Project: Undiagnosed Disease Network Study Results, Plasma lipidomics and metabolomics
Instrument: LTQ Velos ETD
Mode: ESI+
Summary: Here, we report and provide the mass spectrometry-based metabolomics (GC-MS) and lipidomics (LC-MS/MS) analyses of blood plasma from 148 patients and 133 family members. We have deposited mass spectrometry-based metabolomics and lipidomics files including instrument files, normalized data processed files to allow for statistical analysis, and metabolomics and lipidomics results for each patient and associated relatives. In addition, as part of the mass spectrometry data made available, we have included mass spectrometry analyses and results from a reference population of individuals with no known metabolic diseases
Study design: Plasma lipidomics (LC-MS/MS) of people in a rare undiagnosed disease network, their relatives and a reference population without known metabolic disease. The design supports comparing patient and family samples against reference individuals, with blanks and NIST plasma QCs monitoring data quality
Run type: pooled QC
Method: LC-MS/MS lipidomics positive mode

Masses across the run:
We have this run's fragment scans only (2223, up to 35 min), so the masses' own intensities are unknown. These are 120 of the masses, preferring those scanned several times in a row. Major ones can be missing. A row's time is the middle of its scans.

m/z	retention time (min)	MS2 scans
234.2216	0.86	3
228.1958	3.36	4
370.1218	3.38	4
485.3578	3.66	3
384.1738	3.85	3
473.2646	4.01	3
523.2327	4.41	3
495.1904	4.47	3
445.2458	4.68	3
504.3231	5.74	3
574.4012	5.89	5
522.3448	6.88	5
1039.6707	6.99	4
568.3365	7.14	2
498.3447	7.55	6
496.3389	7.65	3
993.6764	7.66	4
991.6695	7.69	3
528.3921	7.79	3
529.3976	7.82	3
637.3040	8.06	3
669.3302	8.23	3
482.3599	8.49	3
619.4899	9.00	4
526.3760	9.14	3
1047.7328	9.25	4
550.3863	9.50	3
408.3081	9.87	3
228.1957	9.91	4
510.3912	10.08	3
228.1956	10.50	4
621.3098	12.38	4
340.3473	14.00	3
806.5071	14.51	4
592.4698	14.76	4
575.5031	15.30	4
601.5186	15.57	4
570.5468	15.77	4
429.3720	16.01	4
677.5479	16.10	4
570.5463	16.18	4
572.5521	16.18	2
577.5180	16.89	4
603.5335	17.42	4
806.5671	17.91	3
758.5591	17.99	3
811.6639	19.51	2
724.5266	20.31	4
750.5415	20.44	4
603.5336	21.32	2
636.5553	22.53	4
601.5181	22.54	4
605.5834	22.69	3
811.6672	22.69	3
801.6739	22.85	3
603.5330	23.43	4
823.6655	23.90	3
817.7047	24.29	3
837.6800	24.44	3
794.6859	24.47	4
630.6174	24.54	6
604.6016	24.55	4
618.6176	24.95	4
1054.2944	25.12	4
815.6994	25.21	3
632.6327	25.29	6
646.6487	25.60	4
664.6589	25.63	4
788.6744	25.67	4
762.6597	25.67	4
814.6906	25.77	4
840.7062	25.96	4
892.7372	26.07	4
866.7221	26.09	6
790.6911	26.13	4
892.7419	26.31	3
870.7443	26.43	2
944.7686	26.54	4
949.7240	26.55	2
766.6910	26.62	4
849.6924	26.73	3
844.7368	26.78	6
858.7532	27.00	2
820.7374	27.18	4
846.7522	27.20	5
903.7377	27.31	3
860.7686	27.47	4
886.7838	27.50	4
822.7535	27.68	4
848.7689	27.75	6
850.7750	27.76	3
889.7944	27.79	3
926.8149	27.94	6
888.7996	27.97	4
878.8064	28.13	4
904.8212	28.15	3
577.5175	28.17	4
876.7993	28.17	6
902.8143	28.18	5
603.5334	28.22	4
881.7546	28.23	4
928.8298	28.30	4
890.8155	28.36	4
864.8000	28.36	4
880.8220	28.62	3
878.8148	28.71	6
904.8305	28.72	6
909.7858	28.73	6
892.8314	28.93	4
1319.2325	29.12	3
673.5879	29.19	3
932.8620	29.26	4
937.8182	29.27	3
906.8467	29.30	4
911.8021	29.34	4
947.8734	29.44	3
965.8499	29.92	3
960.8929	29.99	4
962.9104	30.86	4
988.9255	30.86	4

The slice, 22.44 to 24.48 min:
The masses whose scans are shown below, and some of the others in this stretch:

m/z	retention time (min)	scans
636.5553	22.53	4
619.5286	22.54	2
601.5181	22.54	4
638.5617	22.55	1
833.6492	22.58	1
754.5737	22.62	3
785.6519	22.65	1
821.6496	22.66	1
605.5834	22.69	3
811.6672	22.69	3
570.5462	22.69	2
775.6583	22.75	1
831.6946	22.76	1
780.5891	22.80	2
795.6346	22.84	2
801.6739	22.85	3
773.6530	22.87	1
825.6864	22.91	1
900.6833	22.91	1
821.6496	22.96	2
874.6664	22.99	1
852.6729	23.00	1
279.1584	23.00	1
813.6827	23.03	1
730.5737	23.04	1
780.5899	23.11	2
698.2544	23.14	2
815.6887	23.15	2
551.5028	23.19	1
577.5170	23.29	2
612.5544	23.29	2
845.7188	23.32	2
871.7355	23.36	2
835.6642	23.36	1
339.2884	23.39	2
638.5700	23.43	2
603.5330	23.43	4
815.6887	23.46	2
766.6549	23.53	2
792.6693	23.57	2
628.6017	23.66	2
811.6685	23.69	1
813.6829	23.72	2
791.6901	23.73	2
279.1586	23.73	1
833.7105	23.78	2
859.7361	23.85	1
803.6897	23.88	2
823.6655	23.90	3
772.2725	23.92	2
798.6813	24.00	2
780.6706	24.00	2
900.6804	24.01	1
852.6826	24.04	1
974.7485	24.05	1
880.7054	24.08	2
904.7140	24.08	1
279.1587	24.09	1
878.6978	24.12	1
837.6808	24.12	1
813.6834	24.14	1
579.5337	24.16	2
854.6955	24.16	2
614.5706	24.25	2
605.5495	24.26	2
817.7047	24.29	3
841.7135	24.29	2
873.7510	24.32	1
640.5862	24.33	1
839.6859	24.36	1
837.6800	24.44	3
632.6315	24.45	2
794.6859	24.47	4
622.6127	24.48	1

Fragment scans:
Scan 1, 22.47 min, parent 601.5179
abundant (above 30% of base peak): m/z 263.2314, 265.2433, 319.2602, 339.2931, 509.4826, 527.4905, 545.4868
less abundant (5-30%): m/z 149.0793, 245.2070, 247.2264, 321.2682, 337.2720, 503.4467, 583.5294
Ion formula probably C39H69O4+. Much of the strong signal is not assigned to this ion.

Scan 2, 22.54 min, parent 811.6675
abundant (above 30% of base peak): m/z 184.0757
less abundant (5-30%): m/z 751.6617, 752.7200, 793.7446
A weak lead: SM 42:3;O2, C47H91N2O6P, [M+H]+. Estimated probability 0.68.
Peaks:
- 184.0757 C12H10NO+

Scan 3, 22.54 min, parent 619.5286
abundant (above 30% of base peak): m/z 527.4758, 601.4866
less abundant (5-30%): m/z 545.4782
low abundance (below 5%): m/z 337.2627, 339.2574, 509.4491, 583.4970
Composition C39H71O5+; not identified further. A better scan would help confirm this. Much of the strong signal is not assigned to this ion.

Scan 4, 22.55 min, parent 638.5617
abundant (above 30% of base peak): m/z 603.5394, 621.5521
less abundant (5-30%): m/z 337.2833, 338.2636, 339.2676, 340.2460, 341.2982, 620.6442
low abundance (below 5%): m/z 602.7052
Ion formula probably C39H74NO5+. The selected precursor is its M+2 isotope peak.

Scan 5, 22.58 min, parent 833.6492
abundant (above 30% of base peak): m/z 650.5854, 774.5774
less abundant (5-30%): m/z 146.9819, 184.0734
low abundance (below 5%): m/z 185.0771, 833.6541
C47H91N2NaO6P+; most likely C47H91N2O6P as [M+Na]+. No structure assigned. Estimated probability 0.97.
Peaks:
- 146.9819 C2H5NaO4P+
- 774.5774 C44H82NNaO6P+ (loss of C3H9N)
- 833.6541 C47H91N2NaO6P+ (precursor)

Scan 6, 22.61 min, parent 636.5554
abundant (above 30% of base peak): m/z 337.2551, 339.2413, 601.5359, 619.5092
Composition C39H74NO5+; not identified further. A better scan would help confirm this. Much of the strong signal is not assigned to this ion.

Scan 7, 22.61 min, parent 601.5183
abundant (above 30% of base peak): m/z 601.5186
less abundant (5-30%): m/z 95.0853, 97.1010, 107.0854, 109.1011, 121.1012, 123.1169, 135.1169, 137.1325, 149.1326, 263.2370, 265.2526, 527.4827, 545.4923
Ion formula probably C39H69O4+. Estimated probability 0.85.
Peaks:
- 95.0853 C7H11+
- 97.1010 C7H13+
- 107.0854 C8H11+
- 109.1011 C8H13+
- 121.1012 C9H13+
- 123.1169 C9H15+
- 135.1169 C10H15+
- 137.1325 C10H17+
- 149.1326 C11H17+
- 263.2370 C18H31O+
- 265.2526 C18H33O+
- 527.4827 C36H63O2+ (loss of C3H6O2)
- 545.4923 C36H65O3+ (loss of C3H4O)
- 601.5186 C39H69O4+ (precursor)

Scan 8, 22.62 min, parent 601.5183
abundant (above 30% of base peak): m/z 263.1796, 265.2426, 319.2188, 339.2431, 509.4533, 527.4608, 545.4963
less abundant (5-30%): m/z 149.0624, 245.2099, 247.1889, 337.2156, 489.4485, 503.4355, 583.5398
Ion formula probably C39H69O4+. A better scan would help confirm this.

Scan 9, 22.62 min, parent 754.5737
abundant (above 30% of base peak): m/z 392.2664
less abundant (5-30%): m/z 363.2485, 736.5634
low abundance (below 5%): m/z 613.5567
Ion formula probably C43H81NO7P+. A better scan would help confirm this.

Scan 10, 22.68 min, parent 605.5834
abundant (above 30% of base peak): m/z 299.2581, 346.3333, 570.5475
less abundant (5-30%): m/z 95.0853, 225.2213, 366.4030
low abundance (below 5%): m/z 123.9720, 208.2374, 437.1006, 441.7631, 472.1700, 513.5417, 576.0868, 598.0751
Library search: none. No formula scored well. Mass differences fit H2O + NH3 to 570.5475. Small ions: 95.0853 C7H11+.

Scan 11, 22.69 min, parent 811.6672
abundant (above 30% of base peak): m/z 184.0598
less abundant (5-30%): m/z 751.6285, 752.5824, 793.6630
Ion formula probably C47H92N2O6P+.

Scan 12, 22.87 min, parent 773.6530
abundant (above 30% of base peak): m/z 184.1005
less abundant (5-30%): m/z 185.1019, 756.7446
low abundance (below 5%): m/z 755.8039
C44H90N2O6P+; most likely C44H89N2O6P as [M+H]+. No structure assigned. A better scan would help confirm this. Estimated probability 0.86.

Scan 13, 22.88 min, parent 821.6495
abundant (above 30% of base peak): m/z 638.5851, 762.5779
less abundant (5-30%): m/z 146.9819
C46H91N2NaO6P+; most likely C46H91N2O6P as [M+Na]+. No structure assigned. Estimated probability 0.99.
Peaks:
- 146.9819 C2H5NaO4P+
- 762.5779 C43H82NNaO6P+ (loss of C3H9N)

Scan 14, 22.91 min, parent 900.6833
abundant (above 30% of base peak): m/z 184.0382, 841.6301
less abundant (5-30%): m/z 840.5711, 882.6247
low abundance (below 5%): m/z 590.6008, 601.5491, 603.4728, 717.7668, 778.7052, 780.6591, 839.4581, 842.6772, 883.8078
Ion formula probably C54H95NO7P+. A better scan would help confirm this.

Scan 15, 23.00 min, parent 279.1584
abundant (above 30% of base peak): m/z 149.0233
C16H23O4+; most likely C16H22O4 as [M+H]+. No structure assigned. Estimated probability 0.77.
Peaks:
- 149.0233 C8H5O3+
Possible structures for C16H22O4 [M+H]+ (probability):
- 0.27 Dibutyl phthalate, CCCCOC(=O)c1ccccc1C(=O)OCCCC
- 0.07 Diisobutyl phthalate, CC(C)COC(=O)c1ccccc1C(=O)OCC(C)C
- 0.07 Octyl hydrogen phthalate, CCCCCCCCOC(=O)c1ccccc1C(=O)O
- 0.59 something else

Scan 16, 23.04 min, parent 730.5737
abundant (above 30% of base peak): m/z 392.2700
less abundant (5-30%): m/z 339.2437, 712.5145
Composition C41H81NO7P+; not identified further. A better scan would help confirm this. Estimated probability 0.92.

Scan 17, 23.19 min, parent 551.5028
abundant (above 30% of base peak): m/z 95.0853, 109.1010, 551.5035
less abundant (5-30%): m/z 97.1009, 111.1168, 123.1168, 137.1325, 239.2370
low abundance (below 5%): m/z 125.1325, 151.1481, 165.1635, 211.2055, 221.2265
Composition C35H67O4+; not identified further. Estimated probability 1.00.
Peaks:
- 95.0853 C7H11+
- 97.1009 C7H13+
- 109.1010 C8H13+
- 111.1168 C8H15+
- 123.1168 C9H15+
- 125.1325 C9H17+
- 137.1325 C10H17+
- 151.1481 C11H19+
- 165.1635 C12H21+
- 211.2055 C14H27O+
- 221.2265 C16H29+
- 239.2370 C16H31O+
- 551.5035 C35H67O4+ (precursor)

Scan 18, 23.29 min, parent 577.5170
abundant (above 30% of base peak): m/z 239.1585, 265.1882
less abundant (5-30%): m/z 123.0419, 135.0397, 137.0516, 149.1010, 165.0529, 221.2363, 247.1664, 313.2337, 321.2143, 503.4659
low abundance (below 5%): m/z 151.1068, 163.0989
Composition C37H69O4+; not identified further. A better scan would help confirm this. Much of the strong signal is not assigned to this ion.

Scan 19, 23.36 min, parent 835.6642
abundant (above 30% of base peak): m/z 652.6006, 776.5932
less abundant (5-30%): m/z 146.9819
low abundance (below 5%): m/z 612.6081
Lipid SM 42:2;O2 (C47H93N2O6P, [M+Na]+); chains and positions are not fixed. Estimated probability 0.95.
Peaks:
- 146.9819 C2H5NaO4P+
- 776.5932 C44H84NNaO6P+ (loss of C3H9N)

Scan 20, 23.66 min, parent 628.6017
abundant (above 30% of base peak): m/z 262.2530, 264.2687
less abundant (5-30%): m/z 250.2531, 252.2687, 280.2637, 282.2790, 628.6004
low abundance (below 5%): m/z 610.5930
Composition C42H78NO2+; not identified further. Estimated probability 0.99. Likely class: Sphingolipids.
Peaks:
- 250.2531 C17H32N+
- 252.2687 C17H34N+
- 262.2530 C18H32N+
- 264.2687 C18H34N+
- 280.2637 C18H34NO+
- 282.2790 C18H36NO+
- 628.6004 C42H78NO2+ (precursor)

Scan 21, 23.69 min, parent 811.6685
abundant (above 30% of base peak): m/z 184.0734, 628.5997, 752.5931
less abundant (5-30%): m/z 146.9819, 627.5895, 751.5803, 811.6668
Likely the lipid SM 40:0;O2 (C45H93N2O6P, [M+Na]+). Estimated probability 0.77.
Peaks:
- 146.9819 C2H5NaO4P+
- 628.5997 C40H79NNaO2+
- 752.5931 C42H84NNaO6P+ (loss of C3H9N)
- 811.6668 C45H93N2NaO6P+ (precursor)

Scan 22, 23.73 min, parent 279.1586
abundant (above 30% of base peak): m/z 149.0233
C16H23O4+; most likely C16H22O4 as [M+H]+. No structure assigned. Estimated probability 0.91.
Peaks:
- 149.0233 C8H5O3+
Possible structures for C16H22O4 [M+H]+ (probability):
- 0.29 Diisobutyl phthalate, CC(C)COC(=O)c1ccccc1C(=O)OCC(C)C
- 0.08 Dibutyl phthalate, CCCCOC(=O)c1ccccc1C(=O)OCCCC
- 0.06 Octyl hydrogen phthalate, CCCCCCCCOC(=O)c1ccccc1C(=O)O
- 0.57 something else

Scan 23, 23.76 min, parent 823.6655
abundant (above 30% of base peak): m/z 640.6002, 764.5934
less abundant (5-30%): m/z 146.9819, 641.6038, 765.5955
C46H93N2NaO6P+; most likely C46H93N2O6P as [M+Na]+. No structure assigned. Estimated probability 0.92. Likely class: Sphingolipids.
Peaks:
- 146.9819 C2H5NaO4P+
- 640.6002 C41H79NNaO2+
- 764.5934 C43H84NNaO6P+ (loss of C3H9N)

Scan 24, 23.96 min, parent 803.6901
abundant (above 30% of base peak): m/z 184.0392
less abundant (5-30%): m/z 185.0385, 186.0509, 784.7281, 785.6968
Ion formula probably C46H94N2O6P+. The selected precursor is its M+2 isotope peak.

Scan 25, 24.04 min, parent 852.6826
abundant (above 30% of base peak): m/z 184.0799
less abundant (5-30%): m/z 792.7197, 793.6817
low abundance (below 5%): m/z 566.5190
Ion formula probably C50H95NO7P+. A better scan would help confirm this.

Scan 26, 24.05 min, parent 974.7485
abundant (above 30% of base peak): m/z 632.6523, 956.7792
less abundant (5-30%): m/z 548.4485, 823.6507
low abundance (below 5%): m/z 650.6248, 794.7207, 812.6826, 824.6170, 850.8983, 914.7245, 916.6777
Ion formula probably C54H104NO13+. A better scan would help confirm this. Much of the strong signal is not assigned to this ion.

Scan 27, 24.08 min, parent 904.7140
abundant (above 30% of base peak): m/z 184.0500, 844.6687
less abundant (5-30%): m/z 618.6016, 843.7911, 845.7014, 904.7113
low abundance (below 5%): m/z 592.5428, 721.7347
A weak lead: PC O-46:6, C54H98NO7P, [M+H]+. A better scan would help confirm this. Estimated probability 0.65.
Peaks:
- 844.6687 C52H93O6P+•
- 845.7014 C52H96NO5P+•
- 904.7113 C54H99NO7P+ (precursor)

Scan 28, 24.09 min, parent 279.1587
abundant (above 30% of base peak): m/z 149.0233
C16H23O4+; most likely C16H22O4 as [M+H]+. No structure assigned. A better scan would help confirm this. Estimated probability 0.85.
Peaks:
- 149.0233 C8H5O3+
Possible structures for C16H22O4 [M+H]+ (probability):
- 0.27 Dibutyl phthalate, CCCCOC(=O)c1ccccc1C(=O)OCCCC
- 0.08 Diisobutyl phthalate, CC(C)COC(=O)c1ccccc1C(=O)OCC(C)C
- 0.06 Octyl hydrogen phthalate, CCCCCCCCOC(=O)c1ccccc1C(=O)O
- 0.59 something else

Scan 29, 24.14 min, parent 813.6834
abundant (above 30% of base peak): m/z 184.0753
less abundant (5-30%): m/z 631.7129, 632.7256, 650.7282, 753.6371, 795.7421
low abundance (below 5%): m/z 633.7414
C47H94N2O6P+; most likely C47H93N2O6P as [M+H]+. No structure assigned. Estimated probability 0.80. Likely class: Sphingolipids.
Peaks:
- 184.0753 C12H10NO+
- 631.7129 C45H91+

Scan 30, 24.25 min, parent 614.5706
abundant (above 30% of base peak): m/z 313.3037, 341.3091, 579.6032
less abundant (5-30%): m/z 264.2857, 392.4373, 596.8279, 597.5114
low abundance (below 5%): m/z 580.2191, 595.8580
Ion formula probably C37H76NO5+. Much of the strong signal is not assigned to this ion.

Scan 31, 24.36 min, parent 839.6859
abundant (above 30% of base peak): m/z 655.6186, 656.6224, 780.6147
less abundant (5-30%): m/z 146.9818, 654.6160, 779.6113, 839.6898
Ion formula probably C47H95N2NaO6P+. The selected precursor is its M+2 isotope peak. Estimated probability 0.66.

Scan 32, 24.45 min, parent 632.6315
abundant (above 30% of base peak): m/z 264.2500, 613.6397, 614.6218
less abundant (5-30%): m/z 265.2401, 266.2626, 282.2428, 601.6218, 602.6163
Likely the lipid Cer 42:1;O2 (C42H83NO3, [M+H-H2O]+). A better scan would help confirm this. Estimated probability 0.77.
Peaks:
- 282.2428 C17H32NO2+
- 614.6218 C42H80NO+ (loss of H2O)

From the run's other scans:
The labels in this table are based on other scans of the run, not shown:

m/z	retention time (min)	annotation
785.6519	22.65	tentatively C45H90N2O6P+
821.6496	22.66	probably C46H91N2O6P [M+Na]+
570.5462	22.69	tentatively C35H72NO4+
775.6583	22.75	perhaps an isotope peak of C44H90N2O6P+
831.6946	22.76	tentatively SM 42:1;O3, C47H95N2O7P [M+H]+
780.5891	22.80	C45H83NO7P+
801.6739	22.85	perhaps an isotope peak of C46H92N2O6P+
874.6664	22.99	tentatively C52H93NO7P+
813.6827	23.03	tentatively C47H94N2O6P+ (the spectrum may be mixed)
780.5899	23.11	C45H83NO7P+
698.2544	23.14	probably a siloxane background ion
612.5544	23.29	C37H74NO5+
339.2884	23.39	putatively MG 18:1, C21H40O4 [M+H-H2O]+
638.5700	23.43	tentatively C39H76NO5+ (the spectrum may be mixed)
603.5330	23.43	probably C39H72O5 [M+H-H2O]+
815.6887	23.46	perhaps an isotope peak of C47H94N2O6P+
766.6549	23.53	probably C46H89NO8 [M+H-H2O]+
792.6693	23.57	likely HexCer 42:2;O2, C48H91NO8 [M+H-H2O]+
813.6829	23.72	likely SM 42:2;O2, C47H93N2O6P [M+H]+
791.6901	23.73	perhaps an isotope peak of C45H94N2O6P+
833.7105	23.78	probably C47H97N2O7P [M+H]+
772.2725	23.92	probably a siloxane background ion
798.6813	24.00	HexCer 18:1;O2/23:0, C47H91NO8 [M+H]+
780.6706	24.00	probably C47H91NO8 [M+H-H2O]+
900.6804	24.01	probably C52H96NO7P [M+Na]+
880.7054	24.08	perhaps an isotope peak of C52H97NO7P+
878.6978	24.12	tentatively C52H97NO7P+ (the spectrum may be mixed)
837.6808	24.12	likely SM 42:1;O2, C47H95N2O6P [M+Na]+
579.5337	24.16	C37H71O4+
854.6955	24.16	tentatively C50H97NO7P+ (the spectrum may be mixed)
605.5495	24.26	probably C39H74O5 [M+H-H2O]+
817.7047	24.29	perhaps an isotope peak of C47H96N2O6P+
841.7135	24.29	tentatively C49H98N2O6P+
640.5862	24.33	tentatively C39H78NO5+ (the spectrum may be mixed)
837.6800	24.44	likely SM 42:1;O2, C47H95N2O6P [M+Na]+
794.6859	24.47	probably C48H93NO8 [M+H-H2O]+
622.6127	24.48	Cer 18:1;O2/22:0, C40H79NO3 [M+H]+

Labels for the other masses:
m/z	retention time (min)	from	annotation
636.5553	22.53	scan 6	probably C39H74NO5+ (the spectrum may be mixed)
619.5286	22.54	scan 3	probably C39H71O5+ (the spectrum may be mixed)
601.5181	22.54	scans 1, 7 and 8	tentatively C39H69O4+ (the spectrum may be mixed)
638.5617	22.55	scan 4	perhaps an isotope peak of C39H74NO5+
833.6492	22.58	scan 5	probably C47H91N2O6P [M+Na]+
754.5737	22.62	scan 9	tentatively C43H81NO7P+
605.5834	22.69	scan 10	not assigned
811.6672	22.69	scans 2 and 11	tentatively SM 42:3;O2, C47H91N2O6P [M+H]+
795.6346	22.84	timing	probably [M+Na]+ of the molecule that gives 773.6530 (C44H89N2O6P)
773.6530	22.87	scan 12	probably C44H89N2O6P [M+H]+
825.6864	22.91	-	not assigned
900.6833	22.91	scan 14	tentatively C54H95NO7P+
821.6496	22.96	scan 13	probably C46H91N2O6P [M+Na]+
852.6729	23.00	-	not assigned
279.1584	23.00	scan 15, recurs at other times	probably C16H22O4 [M+H]+ (perhaps background, or a peak's tail)
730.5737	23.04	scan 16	probably C41H81NO7P+
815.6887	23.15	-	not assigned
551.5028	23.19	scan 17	C35H67O4+
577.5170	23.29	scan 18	probably C37H69O4+ (the spectrum may be mixed)
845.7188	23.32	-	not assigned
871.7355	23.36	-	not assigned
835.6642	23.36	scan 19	SM 42:2;O2, C47H93N2O6P [M+Na]+
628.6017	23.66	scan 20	C42H78NO2+
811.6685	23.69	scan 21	likely SM 40:0;O2, C45H93N2O6P [M+Na]+
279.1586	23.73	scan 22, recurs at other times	probably C16H22O4 [M+H]+ (perhaps background, or a peak's tail)
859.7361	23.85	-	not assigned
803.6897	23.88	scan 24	perhaps an isotope peak of C46H94N2O6P+
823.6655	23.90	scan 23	probably C46H93N2O6P [M+Na]+
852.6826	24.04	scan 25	tentatively C50H95NO7P+
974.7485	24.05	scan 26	tentatively C54H104NO13+ (the spectrum may be mixed)
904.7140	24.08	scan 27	tentatively PC O-46:6, C54H98NO7P [M+H]+
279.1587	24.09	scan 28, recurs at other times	probably C16H22O4 [M+H]+ (perhaps background, or a peak's tail)
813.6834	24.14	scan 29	probably C47H93N2O6P [M+H]+
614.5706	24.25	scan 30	tentatively C37H76NO5+ (the spectrum may be mixed)
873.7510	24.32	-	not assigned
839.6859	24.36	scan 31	perhaps an isotope peak of C47H95N2NaO6P+
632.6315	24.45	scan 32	likely Cer 42:1;O2, C42H83NO3 [M+H-H2O]+

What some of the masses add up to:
- At 22.87 min, 2 masses probably come from one molecule, C44H89N2O6P: 773.6530 [M+H]+ and 795.6346 [M+Na]+.